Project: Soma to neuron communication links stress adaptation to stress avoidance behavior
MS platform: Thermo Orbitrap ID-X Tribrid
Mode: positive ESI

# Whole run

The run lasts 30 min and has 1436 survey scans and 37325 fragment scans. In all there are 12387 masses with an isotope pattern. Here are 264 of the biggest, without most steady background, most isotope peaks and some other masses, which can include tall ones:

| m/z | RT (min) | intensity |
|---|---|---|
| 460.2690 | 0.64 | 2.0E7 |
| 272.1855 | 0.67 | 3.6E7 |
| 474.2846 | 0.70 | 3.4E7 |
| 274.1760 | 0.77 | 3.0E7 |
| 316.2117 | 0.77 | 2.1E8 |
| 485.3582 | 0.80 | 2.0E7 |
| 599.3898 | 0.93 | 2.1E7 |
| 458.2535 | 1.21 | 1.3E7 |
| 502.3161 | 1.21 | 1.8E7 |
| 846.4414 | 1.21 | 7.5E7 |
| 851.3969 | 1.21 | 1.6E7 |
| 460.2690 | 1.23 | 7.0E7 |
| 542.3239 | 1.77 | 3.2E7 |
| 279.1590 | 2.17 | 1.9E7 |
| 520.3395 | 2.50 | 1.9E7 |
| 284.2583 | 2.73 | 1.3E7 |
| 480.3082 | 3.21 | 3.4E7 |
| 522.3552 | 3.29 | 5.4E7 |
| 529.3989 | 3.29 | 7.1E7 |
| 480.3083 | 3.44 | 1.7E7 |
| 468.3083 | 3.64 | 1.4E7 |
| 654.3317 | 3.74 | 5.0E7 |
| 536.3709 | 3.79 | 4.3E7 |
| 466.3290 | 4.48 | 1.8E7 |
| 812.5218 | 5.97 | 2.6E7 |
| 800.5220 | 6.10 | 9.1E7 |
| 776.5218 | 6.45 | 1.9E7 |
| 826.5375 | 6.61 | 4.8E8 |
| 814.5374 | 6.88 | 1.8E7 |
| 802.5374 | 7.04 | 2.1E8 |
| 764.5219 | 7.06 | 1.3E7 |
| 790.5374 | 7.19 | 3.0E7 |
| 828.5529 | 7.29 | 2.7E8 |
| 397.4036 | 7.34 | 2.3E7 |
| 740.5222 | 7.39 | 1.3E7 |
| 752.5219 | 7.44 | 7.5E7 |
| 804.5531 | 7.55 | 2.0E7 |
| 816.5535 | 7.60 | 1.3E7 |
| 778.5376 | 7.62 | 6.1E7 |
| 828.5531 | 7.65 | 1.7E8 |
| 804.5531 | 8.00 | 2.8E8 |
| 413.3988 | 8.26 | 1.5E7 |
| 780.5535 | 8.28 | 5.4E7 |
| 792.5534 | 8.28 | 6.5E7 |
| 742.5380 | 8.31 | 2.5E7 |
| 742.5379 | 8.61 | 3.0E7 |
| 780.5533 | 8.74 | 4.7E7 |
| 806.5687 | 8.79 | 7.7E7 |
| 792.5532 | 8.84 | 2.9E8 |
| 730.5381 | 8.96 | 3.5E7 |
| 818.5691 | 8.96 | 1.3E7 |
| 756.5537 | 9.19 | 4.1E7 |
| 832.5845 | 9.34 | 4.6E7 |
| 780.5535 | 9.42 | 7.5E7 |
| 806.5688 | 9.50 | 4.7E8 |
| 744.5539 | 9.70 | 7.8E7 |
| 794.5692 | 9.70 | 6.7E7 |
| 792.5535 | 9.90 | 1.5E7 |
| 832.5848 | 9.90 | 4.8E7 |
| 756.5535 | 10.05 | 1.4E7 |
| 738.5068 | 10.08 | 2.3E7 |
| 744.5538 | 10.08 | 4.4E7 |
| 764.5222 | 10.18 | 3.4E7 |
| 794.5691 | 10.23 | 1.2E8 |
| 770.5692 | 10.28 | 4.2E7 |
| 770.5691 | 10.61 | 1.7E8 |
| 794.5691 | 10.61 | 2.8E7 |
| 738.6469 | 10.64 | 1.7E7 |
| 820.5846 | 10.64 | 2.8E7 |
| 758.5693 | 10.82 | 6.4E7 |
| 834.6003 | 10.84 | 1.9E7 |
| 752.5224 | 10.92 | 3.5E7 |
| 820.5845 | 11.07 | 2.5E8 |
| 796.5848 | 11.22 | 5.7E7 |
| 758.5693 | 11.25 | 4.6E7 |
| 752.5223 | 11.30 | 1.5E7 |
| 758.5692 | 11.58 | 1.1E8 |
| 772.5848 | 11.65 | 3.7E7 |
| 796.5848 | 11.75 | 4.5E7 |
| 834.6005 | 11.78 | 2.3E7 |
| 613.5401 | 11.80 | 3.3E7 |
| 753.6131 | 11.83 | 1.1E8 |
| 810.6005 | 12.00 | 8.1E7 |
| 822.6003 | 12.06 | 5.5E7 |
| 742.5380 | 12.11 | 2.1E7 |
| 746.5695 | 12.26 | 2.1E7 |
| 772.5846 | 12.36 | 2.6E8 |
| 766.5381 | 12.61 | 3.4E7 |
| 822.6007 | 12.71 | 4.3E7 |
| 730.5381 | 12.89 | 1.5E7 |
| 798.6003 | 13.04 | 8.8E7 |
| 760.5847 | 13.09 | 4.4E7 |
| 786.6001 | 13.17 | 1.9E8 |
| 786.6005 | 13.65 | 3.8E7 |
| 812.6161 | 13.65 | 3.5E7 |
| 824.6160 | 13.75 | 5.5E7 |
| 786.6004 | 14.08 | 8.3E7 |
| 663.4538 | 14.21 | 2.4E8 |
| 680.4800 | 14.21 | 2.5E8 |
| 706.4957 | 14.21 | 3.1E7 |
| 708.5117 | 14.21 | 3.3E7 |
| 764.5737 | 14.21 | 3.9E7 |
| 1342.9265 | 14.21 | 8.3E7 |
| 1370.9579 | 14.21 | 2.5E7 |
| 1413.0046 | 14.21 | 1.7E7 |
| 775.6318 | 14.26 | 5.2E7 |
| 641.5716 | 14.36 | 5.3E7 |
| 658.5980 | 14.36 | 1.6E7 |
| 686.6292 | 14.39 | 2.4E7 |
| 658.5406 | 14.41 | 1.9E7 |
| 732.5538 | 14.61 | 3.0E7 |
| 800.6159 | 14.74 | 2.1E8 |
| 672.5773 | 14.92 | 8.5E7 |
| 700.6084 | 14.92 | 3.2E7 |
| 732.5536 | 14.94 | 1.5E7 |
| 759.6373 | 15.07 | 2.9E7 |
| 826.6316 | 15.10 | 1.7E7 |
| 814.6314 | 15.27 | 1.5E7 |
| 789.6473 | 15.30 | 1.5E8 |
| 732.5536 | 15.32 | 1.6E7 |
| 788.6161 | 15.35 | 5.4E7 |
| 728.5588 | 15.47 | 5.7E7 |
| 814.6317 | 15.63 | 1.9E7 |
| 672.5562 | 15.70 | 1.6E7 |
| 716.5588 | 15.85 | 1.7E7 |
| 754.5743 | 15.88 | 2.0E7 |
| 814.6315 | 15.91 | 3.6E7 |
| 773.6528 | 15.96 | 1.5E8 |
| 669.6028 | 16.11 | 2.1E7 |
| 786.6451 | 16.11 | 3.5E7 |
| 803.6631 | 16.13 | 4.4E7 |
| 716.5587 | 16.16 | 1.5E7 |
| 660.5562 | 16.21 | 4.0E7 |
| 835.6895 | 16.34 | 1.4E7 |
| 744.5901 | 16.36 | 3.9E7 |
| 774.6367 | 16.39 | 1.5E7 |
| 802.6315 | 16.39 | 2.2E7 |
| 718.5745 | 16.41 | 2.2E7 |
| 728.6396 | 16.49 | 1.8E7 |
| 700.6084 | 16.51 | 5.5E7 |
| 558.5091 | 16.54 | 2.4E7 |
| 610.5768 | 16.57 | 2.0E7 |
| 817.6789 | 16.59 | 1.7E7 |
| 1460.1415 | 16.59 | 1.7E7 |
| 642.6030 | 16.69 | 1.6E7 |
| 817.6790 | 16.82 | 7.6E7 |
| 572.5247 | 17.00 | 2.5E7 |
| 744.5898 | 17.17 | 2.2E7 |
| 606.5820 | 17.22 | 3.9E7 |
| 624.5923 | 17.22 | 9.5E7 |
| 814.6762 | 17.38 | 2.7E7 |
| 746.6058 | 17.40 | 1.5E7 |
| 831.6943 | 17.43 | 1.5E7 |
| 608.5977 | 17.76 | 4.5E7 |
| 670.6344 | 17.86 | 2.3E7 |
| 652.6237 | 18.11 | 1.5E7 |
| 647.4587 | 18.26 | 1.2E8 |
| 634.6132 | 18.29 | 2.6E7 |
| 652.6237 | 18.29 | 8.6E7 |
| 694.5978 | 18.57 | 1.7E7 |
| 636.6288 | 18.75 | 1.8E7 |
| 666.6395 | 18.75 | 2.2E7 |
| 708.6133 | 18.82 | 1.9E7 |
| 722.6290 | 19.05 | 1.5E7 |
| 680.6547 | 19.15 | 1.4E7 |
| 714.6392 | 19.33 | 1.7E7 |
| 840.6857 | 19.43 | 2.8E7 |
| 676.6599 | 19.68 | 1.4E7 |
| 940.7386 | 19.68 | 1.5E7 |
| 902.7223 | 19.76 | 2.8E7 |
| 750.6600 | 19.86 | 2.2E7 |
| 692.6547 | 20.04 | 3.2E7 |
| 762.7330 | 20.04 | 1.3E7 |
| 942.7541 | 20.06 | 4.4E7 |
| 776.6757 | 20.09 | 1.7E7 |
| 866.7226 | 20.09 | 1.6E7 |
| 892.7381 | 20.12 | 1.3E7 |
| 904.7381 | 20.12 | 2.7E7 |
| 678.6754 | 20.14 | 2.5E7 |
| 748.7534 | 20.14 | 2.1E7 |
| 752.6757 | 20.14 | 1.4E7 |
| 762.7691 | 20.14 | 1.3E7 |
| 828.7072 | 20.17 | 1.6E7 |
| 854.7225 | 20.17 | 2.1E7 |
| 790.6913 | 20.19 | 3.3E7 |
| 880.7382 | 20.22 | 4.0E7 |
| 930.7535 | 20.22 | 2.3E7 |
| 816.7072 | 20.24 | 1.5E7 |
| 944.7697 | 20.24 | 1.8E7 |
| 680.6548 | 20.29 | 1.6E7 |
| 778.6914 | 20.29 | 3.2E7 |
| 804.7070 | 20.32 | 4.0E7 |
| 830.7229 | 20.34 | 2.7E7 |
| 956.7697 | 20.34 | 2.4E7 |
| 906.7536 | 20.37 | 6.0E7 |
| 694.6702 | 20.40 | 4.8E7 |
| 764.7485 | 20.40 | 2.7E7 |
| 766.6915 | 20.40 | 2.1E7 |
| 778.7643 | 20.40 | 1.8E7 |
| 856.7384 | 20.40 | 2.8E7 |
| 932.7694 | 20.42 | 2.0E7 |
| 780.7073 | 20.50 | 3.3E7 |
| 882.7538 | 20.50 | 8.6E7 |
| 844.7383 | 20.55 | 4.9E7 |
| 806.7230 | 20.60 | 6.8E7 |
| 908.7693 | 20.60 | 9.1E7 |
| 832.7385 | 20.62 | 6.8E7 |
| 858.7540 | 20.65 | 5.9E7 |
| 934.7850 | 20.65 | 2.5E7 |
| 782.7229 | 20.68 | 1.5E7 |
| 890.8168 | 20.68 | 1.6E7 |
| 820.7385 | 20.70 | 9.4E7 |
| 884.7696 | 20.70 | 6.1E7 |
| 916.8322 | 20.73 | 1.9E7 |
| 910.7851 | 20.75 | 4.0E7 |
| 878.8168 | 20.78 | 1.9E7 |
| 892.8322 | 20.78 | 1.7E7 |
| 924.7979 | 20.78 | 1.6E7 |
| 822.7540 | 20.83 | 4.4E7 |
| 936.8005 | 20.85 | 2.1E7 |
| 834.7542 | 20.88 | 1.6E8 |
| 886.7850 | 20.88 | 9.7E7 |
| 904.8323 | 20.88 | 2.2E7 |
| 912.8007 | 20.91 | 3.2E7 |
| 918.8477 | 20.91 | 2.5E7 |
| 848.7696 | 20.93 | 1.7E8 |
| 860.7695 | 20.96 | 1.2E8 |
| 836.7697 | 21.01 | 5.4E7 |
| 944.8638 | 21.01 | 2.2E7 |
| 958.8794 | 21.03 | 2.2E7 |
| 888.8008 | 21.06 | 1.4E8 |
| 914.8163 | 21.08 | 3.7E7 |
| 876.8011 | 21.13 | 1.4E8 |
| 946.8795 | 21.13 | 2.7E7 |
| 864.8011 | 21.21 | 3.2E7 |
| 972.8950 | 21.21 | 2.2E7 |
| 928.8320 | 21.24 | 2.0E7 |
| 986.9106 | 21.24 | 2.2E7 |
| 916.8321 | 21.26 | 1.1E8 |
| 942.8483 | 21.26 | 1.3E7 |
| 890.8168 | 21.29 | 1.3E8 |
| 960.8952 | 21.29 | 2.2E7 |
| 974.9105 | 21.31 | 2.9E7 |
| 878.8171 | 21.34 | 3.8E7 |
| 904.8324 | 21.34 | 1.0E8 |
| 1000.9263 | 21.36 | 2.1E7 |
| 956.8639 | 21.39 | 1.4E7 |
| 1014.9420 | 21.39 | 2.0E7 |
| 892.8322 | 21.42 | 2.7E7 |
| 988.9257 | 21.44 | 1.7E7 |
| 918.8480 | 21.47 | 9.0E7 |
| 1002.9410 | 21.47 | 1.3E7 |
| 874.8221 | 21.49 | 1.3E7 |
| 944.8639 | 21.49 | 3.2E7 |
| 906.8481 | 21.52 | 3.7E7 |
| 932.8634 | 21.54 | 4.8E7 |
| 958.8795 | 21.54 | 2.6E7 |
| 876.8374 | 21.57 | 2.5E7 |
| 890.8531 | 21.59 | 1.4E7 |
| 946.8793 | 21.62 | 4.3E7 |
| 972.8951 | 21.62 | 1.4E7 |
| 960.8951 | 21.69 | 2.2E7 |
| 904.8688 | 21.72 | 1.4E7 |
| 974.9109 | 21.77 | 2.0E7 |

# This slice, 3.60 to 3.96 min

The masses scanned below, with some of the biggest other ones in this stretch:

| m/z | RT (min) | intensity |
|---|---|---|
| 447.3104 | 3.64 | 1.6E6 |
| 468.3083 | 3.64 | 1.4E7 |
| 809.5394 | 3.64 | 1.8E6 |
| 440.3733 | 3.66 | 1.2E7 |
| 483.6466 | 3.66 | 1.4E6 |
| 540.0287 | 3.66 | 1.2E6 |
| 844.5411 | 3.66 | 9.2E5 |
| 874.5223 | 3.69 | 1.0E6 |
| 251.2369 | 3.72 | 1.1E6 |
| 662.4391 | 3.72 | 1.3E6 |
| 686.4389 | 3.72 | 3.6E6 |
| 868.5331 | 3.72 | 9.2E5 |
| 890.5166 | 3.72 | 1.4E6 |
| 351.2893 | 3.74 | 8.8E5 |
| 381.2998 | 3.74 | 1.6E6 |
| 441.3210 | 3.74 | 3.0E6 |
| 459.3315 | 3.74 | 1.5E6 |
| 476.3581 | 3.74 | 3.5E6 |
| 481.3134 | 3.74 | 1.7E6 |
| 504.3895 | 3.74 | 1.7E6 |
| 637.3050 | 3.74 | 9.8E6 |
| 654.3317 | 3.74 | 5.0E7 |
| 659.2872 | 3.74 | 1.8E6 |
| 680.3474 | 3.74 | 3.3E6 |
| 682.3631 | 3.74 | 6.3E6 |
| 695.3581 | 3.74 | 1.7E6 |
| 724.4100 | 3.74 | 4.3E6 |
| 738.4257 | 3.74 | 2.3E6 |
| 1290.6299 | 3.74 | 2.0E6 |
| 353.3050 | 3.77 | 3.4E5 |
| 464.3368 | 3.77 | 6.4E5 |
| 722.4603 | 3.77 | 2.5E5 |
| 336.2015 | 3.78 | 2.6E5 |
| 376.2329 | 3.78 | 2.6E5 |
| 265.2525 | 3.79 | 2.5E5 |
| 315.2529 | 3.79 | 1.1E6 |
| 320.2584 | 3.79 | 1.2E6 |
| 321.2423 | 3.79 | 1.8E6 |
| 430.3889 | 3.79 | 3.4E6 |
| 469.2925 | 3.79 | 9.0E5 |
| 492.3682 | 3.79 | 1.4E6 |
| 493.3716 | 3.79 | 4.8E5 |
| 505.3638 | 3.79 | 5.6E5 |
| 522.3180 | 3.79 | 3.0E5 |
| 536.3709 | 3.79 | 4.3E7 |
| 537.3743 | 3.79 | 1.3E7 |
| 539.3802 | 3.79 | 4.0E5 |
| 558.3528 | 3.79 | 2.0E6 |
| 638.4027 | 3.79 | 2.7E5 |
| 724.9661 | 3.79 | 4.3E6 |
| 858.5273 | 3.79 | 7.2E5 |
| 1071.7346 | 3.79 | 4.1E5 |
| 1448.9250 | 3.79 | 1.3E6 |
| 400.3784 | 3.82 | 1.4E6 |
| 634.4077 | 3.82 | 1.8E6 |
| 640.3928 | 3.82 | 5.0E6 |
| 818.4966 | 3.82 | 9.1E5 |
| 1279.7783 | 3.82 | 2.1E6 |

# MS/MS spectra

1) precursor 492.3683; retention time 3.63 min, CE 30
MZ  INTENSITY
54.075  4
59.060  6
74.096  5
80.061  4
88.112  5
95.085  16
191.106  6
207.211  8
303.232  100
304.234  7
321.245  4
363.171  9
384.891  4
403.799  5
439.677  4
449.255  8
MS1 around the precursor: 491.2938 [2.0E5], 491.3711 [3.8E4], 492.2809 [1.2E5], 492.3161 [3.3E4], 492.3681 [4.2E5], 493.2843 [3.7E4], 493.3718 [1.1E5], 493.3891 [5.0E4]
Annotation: Best ion formula, uncertain: C29H50NO5+. (p = 0.77).
Peak assignments: m/z 303.232 C20H31O2+ loss of C9H19NO3 | m/z 207.211 C15H27+ | m/z 191.106 C12H15O2+ | m/z 95.085 C7H11+ | m/z 88.112 C5H14N+ | m/z 74.096 C4H12N+

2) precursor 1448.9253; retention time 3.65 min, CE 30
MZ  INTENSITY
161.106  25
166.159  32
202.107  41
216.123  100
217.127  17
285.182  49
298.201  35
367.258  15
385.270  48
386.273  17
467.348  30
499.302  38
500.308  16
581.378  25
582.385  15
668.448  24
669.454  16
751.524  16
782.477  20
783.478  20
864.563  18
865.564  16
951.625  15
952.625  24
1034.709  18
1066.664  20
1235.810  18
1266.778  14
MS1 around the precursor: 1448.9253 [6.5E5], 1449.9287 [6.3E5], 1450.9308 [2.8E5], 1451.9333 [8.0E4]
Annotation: Fragments with one fitting formula: 166.159 C11H20N+.

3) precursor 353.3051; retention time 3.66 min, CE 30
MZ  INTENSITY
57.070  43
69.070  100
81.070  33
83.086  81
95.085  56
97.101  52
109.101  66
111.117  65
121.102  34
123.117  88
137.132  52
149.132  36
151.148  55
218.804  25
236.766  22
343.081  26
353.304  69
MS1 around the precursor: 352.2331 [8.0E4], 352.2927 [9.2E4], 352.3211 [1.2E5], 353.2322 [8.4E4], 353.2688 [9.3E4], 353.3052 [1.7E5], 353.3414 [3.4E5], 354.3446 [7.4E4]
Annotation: Composition C22H41O3+; not identified further. (p = 0.99).
Possible structures for C22H40O3 [M+H]+ (probability): CC(=O)OCCC(C)CCC1(C)C(C)CCC2(C)C1CCCC2(C)O: 36% | CC(=O)OCCC(C)CCC1C(C)(O)CCC2C(C)(C)CCCC21C: 8% | none of these: 56%
Peak assignments: m/z 353.304 precursor | m/z 151.148 C11H19+ | m/z 149.132 C11H17+ | m/z 137.132 C10H17+ | m/z 123.117 C9H15+ | m/z 121.102 C9H13+ | m/z 111.117 C8H15+ | m/z 109.101 C8H13+ | m/z 97.101 C7H13+ | m/z 95.085 C7H11+ | m/z 83.086 C6H11+ | m/z 81.070 C6H9+ | m/z 69.070 C5H9+ | m/z 57.070 C4H9+

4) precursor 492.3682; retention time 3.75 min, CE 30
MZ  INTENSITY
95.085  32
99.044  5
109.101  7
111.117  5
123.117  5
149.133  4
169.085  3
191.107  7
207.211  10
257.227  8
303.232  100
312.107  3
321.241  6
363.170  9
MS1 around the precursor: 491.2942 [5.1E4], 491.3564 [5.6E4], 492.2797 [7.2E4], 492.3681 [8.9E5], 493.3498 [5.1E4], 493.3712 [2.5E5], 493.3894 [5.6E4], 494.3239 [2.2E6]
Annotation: Best ion formula, uncertain: C29H50NO5+. (p = 0.77).
Peak assignments: m/z 321.241 C20H33O3+ loss of C9H17NO2 | m/z 303.232 C20H31O2+ loss of C9H19NO3 | m/z 257.227 C19H29+ | m/z 207.211 C15H27+ | m/z 191.107 C12H15O2+ | m/z 149.133 C11H17+ | m/z 123.117 C9H15+ | m/z 111.117 C8H15+ | m/z 109.101 C8H13+ | m/z 99.044 C5H7O2+ | m/z 95.085 C7H11+

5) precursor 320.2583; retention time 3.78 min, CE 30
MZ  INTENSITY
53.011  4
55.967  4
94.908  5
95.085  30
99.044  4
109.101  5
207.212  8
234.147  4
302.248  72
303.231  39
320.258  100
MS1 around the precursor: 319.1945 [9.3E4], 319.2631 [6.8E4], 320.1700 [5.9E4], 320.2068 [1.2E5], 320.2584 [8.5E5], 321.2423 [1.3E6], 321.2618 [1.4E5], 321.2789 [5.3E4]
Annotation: Composition C20H34NO2+; not identified further. (p = 1.00).
Peak assignments: m/z 320.258 precursor | m/z 303.231 C20H31O2+ loss of NH3 | m/z 302.248 C20H32NO+ loss of H2O | m/z 109.101 C8H13+ | m/z 99.044 C5H7O2+ | m/z 95.085 C7H11+

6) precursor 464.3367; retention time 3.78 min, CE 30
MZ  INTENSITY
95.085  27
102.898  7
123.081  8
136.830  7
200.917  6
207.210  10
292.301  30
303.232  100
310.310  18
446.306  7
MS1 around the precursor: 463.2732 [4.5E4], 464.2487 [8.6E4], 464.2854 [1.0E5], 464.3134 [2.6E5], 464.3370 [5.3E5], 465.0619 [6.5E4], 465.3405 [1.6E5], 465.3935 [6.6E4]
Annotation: Best ion formula, uncertain: C27H46NO5+. (p = 0.77) The spectrum may be mixed.
Possible structures for C27H42O5 [M+NH4]+ (probability): CC(C)CCCC(C)C1CCC2C(=CC(=O)OC3(C)CCC(O)CC3=O)C(=O)CCC21C: 14% | CC(C)=CCCC(C)C1CCC(C)c2c1cc(C)c(OC1OC(C)C(O)C(O)C1C)c2O: 4% | none of these: 82%
Peak assignments: m/z 310.310 C20H40NO+ loss of C7H6O4 | m/z 303.232 C20H31O2+ loss of C7H15NO3 | m/z 207.210 C15H27+ | m/z 123.081 C8H11O+ | m/z 95.085 C7H11+

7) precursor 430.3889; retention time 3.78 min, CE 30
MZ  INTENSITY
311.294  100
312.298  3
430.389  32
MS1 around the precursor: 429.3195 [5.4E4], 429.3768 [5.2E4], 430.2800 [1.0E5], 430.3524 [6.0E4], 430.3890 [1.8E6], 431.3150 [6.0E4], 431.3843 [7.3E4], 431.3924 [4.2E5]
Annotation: Best ion formula, uncertain: C25H52NO4+. (p = 0.89).
Possible structures for C25H52NO4 [M]+ (probability): bis(2-hydroxyethyl)-methyl-(2-octadecanoyloxyethyl)azanium, CCCCCCCCCCCCCCCCCC(=O)OCC[N+](C)(CCO)CCO: 21% | none of these: 79%
Peak assignments: m/z 430.389 precursor | m/z 311.294 C20H39O2+ loss of C5H13NO2

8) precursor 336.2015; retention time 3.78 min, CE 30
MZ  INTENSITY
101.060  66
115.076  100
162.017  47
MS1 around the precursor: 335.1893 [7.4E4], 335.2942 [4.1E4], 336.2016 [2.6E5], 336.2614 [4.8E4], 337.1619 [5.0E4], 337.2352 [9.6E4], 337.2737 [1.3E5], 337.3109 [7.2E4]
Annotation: Best ion formula, uncertain: C15H30NO7+. (p = 0.71).
Peak assignments: m/z 115.076 C6H11O2+ | m/z 101.060 C5H9O2+

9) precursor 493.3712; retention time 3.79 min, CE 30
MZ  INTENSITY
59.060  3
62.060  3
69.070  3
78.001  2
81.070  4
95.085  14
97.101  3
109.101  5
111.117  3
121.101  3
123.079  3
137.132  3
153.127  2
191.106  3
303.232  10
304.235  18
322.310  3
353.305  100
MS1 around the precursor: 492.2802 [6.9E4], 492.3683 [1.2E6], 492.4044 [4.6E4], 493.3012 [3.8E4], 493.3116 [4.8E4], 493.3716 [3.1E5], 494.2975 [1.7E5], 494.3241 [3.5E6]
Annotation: Best ion formula, uncertain: C29H50NO5+. The selected precursor is its M+1 isotope peak. (p = 0.76)

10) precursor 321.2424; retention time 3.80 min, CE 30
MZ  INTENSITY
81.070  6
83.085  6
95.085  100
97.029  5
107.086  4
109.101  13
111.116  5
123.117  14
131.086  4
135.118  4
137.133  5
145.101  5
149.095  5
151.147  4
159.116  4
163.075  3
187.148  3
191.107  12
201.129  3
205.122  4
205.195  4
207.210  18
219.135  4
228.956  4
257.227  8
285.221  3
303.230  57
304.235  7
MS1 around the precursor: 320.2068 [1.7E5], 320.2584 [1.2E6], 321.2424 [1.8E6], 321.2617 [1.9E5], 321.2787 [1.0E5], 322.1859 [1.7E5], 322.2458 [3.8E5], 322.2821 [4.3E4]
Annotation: Ion C20H33O3+, likely [M+H]+ of C20H32O3; structure open. (p = 0.86).
Peak assignments: m/z 207.210 C15H27+ loss of C5H6O3 | m/z 205.195 C15H25+ loss of C5H8O3 | m/z 191.107 C12H15O2+ loss of C8H18O | m/z 159.116 C12H15+ loss of C8H18O3 | m/z 149.095 C10H13O+ loss of C10H20O2 | m/z 145.101 C11H13+ loss of C9H20O3 | m/z 137.133 C10H17+ loss of C10H16O3 | m/z 123.117 C9H15+ loss of C11H18O3 | m/z 111.116 C8H15+ | m/z 109.101 C8H13+ | m/z 107.086 C8H11+ | m/z 97.029 C5H5O2+ | m/z 95.085 C7H11+ | m/z 83.085 C6H11+ | m/z 81.070 C6H9+

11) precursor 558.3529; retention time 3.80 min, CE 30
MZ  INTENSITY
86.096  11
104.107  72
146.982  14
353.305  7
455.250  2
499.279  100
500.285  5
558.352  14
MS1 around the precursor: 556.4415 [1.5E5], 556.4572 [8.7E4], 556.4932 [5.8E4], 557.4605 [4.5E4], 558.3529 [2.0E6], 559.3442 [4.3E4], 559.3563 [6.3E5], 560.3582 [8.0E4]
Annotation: A weak lead: LPC 19:1, C27H54NO7P, [M+Na]+. (p = 0.50).
Peak assignments: m/z 558.352 precursor | m/z 499.279 C24H45NaO7P+ loss of C3H9N | m/z 353.305 C22H41O3+ | m/z 146.982 C2H5NaO4P+ | m/z 104.107 C5H14NO+ | m/z 86.096 C5H12N+

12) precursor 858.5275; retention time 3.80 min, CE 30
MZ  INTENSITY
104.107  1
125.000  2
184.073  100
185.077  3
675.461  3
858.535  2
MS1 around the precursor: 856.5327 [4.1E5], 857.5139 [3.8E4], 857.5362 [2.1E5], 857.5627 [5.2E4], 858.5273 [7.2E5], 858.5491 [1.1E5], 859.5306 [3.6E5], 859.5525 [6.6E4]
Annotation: Best ion formula, uncertain: C46H78NNaO10P+. This ion alone may not settle the call. (p = 0.83)

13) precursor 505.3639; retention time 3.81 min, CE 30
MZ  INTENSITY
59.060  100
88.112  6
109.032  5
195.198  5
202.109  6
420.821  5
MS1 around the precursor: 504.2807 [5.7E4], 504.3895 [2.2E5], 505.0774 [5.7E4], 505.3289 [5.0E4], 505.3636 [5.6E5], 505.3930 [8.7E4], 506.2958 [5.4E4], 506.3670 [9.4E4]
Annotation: Best ion formula, uncertain: C29H49N2O5+. This ion alone may not settle the call. (p = 0.65).
Peak assignments: m/z 88.112 C5H14N+ | m/z 59.060 C2H7N2+

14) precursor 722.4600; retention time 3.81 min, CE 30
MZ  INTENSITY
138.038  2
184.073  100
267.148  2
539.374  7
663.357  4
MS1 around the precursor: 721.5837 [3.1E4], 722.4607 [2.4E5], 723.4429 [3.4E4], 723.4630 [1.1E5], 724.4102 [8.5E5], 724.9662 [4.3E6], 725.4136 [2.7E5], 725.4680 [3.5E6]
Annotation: A weak lead: PC 28:2;O3, C36H68NO11P, [M+H]+. (p = 0.69).
Peak assignments: m/z 184.073 C5H15NO4P+

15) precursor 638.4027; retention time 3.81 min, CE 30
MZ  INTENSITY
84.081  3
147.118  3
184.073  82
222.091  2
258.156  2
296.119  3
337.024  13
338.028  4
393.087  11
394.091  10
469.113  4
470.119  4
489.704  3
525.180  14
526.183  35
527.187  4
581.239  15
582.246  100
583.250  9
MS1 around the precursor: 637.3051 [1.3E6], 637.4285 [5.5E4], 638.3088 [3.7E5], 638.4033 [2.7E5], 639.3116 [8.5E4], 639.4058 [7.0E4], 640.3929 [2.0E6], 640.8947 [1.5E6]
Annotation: Best ion formula, uncertain: C31H61NO10P+. Some main peaks are unassigned, so the spectrum may be mixed. The spectrum may be mixed.

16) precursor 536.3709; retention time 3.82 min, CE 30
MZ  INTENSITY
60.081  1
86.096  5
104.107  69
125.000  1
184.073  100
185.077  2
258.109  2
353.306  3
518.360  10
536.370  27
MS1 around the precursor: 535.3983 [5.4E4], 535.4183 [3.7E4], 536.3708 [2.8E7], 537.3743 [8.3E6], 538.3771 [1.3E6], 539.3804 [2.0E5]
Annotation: Comes out with scan 11, and together they fit one molecule, C27H54NO7P, as [M+Na]+ there and [M+H]+ here. Lipid: LPC 19:1 (C27H54NO7P, [M+H]+).
Peak assignments: m/z 536.370 precursor | m/z 518.360 C27H53NO6P+ loss of H2O | m/z 184.073 C5H15NO4P+ | m/z 104.107 C5H14NO+ | m/z 86.096 C5H12N+

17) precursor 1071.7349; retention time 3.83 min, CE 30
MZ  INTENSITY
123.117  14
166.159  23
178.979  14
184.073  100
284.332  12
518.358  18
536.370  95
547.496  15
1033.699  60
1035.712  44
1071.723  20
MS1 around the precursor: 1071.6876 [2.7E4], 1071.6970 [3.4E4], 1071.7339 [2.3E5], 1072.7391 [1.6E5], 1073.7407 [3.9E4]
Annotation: Elutes with scan 16, and together they fit one molecule, C27H54NO7P, as [M+H]+ there and [2M+H]+ here. A weak lead: LPC 19:1, C27H54NO7P, [2M+H]+. This ion alone may not settle the call. (p = 0.62).
Peak assignments: m/z 1071.723 precursor | m/z 1035.712 C54H105N2O12P2+ loss of 2 H2O | m/z 518.358 C27H53NO6P+ | m/z 184.073 C5H15NO4P+ | m/z 166.159 C11H20N+ | m/z 123.117 C9H15+

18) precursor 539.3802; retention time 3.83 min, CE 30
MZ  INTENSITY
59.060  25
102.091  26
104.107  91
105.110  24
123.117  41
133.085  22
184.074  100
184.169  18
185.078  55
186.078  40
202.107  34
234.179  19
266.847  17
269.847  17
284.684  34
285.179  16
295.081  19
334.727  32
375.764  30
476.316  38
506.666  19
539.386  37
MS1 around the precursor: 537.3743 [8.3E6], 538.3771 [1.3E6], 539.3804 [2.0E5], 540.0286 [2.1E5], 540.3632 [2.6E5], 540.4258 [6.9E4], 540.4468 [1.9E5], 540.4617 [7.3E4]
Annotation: Best ion formula, uncertain: C26H56N2O7P+. This ion alone may not settle the call. (p = 0.72) The spectrum may be mixed.
Peak assignments: m/z 539.386 precursor | m/z 202.107 C9H16NO4+ | m/z 186.078 C11H10N2O+• | m/z 184.169 C11H22NO+ | m/z 184.074 C5H15NO4P+ | m/z 123.117 C9H15+ | m/z 104.107 C5H14NO+ | m/z 102.091 C5H12NO+ | m/z 59.060 C2H7N2+

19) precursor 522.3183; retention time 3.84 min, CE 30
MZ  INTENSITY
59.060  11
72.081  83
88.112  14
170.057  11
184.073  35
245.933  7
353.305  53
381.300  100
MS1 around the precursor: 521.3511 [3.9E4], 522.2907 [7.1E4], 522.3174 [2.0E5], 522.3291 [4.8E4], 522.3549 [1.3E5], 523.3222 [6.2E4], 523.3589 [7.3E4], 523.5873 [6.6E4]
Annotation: Best ion formula, uncertain: C25H49NO8P+. (p = 0.76) The spectrum may be mixed.
Peak assignments: m/z 381.300 C23H41O4+ loss of C2H8NO4P | m/z 353.305 C22H41O3+ loss of C3H8NO5P | m/z 184.073 C5H15NO4P+ | m/z 170.057 C4H13NO4P+ | m/z 88.112 C5H14N+ | m/z 72.081 C4H10N+

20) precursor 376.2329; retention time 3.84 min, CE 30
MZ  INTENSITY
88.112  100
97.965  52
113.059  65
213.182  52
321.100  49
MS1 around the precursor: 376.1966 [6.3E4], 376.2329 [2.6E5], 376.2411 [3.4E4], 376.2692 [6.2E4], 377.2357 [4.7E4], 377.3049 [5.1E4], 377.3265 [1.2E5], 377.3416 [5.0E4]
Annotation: Best ion formula, uncertain: C18H34NO7+. A better scan would help confirm this. (p = 0.70).
Peak assignments: m/z 113.059 C6H9O2+ | m/z 88.112 C5H14N+

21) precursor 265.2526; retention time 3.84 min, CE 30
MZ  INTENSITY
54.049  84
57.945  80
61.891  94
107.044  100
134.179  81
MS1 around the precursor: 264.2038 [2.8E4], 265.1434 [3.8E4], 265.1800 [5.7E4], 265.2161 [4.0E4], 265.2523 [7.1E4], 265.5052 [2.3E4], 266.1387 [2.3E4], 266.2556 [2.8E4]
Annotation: Composition C18H33O+; not identified further. A better scan would help confirm this. Some main peaks are unassigned, so the spectrum may be mixed. The spectrum may be mixed.

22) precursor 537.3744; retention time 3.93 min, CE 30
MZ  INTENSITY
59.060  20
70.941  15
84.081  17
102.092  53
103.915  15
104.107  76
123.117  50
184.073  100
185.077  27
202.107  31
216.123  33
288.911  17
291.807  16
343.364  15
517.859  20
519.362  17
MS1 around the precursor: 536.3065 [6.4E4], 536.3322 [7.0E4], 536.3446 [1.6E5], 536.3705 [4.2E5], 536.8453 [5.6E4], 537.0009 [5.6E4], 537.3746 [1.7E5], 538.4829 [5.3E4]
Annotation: Probably LPC 19:1, C27H54NO7P, as [M+H]+. The selected precursor is its M+1 isotope peak. (p = 0.72) The spectrum may be mixed.

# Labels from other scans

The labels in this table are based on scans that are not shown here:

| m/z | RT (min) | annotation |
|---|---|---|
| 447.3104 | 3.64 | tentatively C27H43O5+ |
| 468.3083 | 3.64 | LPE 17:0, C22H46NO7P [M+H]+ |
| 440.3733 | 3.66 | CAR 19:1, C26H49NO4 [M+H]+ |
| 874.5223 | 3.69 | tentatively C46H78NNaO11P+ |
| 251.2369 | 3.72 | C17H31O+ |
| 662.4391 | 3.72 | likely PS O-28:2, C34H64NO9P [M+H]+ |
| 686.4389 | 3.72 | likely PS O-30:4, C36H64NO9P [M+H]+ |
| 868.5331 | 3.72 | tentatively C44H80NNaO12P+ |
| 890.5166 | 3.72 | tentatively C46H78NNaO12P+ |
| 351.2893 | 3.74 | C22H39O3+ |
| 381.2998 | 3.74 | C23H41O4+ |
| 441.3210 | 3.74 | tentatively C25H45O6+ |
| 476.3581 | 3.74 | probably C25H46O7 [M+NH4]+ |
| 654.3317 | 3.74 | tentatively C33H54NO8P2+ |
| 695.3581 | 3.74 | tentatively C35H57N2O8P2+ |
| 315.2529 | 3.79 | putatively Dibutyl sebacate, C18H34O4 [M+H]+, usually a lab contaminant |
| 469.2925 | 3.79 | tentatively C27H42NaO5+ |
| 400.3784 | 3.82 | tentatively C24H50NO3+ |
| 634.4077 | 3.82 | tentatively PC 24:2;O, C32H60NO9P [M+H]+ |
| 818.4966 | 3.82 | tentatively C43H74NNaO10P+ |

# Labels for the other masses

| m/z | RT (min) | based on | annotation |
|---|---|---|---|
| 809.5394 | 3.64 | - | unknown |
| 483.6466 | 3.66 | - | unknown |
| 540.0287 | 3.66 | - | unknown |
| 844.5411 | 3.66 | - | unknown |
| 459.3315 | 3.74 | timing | probably [M+H]+ of the molecule that gives 476.3581 (C25H46O7) |
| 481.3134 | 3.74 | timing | probably [M+Na]+ of the molecule that gives 476.3581 (C25H46O7) |
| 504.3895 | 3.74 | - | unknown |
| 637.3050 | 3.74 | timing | probably [M+H]+ of the molecule that gives 654.3317 (tentatively C33H50O8P2) |
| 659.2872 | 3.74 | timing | probably [M+Na]+ of the molecule that gives 654.3317 (tentatively C33H50O8P2) |
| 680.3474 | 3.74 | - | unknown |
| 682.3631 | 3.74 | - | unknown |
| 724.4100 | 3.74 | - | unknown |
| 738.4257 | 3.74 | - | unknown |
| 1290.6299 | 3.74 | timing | probably [2M+NH4]+ of the molecule that gives 654.3317 (tentatively C33H50O8P2) |
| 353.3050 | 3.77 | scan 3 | C22H41O3+ |
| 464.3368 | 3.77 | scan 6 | tentatively C27H46NO5+ (the spectrum may be mixed) |
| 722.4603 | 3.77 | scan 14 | tentatively PC 28:2;O3, C36H68NO11P [M+H]+ |
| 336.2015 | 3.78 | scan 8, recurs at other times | tentatively C15H30NO7+ (perhaps background, or a peak's tail) |
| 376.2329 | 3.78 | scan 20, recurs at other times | tentatively C18H34NO7+ (perhaps background, or a peak's tail) |
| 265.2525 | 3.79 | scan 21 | probably C18H33O+ (the spectrum may be mixed) |
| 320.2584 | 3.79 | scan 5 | C20H34NO2+ |
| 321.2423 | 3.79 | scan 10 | probably C20H32O3 [M+H]+ |
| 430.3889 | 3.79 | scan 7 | tentatively C25H52NO4+ |
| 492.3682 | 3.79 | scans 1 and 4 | tentatively C29H50NO5+ |
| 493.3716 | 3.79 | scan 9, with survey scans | probably an isotope peak of 492.3682 |
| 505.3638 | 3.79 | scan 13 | tentatively C29H49N2O5+ |
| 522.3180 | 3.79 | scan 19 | tentatively C25H49NO8P+ (the spectrum may be mixed) |
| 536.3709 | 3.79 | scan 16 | LPC 19:1, C27H54NO7P [M+H]+ |
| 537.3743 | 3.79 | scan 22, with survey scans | probably an isotope peak of 536.3709 |
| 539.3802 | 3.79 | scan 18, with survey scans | probably an isotope peak of 536.3709, and not the ion that its scan alone suggests |
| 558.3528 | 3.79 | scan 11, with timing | probably [M+Na]+ of the molecule that gives 536.3709 (LPC 19:1) |
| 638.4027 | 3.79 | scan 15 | tentatively C31H61NO10P+ (the spectrum may be mixed) |
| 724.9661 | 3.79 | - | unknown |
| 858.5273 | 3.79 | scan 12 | tentatively C46H78NNaO10P+ |
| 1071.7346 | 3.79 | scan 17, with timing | probably [2M+H]+ of the molecule that gives 536.3709 (LPC 19:1) |
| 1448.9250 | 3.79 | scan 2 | unknown |
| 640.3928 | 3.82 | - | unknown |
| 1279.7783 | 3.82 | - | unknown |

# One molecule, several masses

- At 3.74 min, 3 masses probably come from one molecule, C25H46O7: 476.3581 [M+NH4]+, 459.3315 [M+H]+ and 481.3134 [M+Na]+.
- At 3.74 min, 4 masses probably come from one molecule, C33H50O8P2: 654.3317 [M+NH4]+, 637.3050 [M+H]+, 659.2872 [M+Na]+ and 1290.6299 [2M+NH4]+.
- At 3.79 min, 3 masses probably come from one molecule, LPC 19:1 (C27H54NO7P): 536.3709 [M+H]+, 558.3528 [M+Na]+ and 1071.7346 [2M+H]+.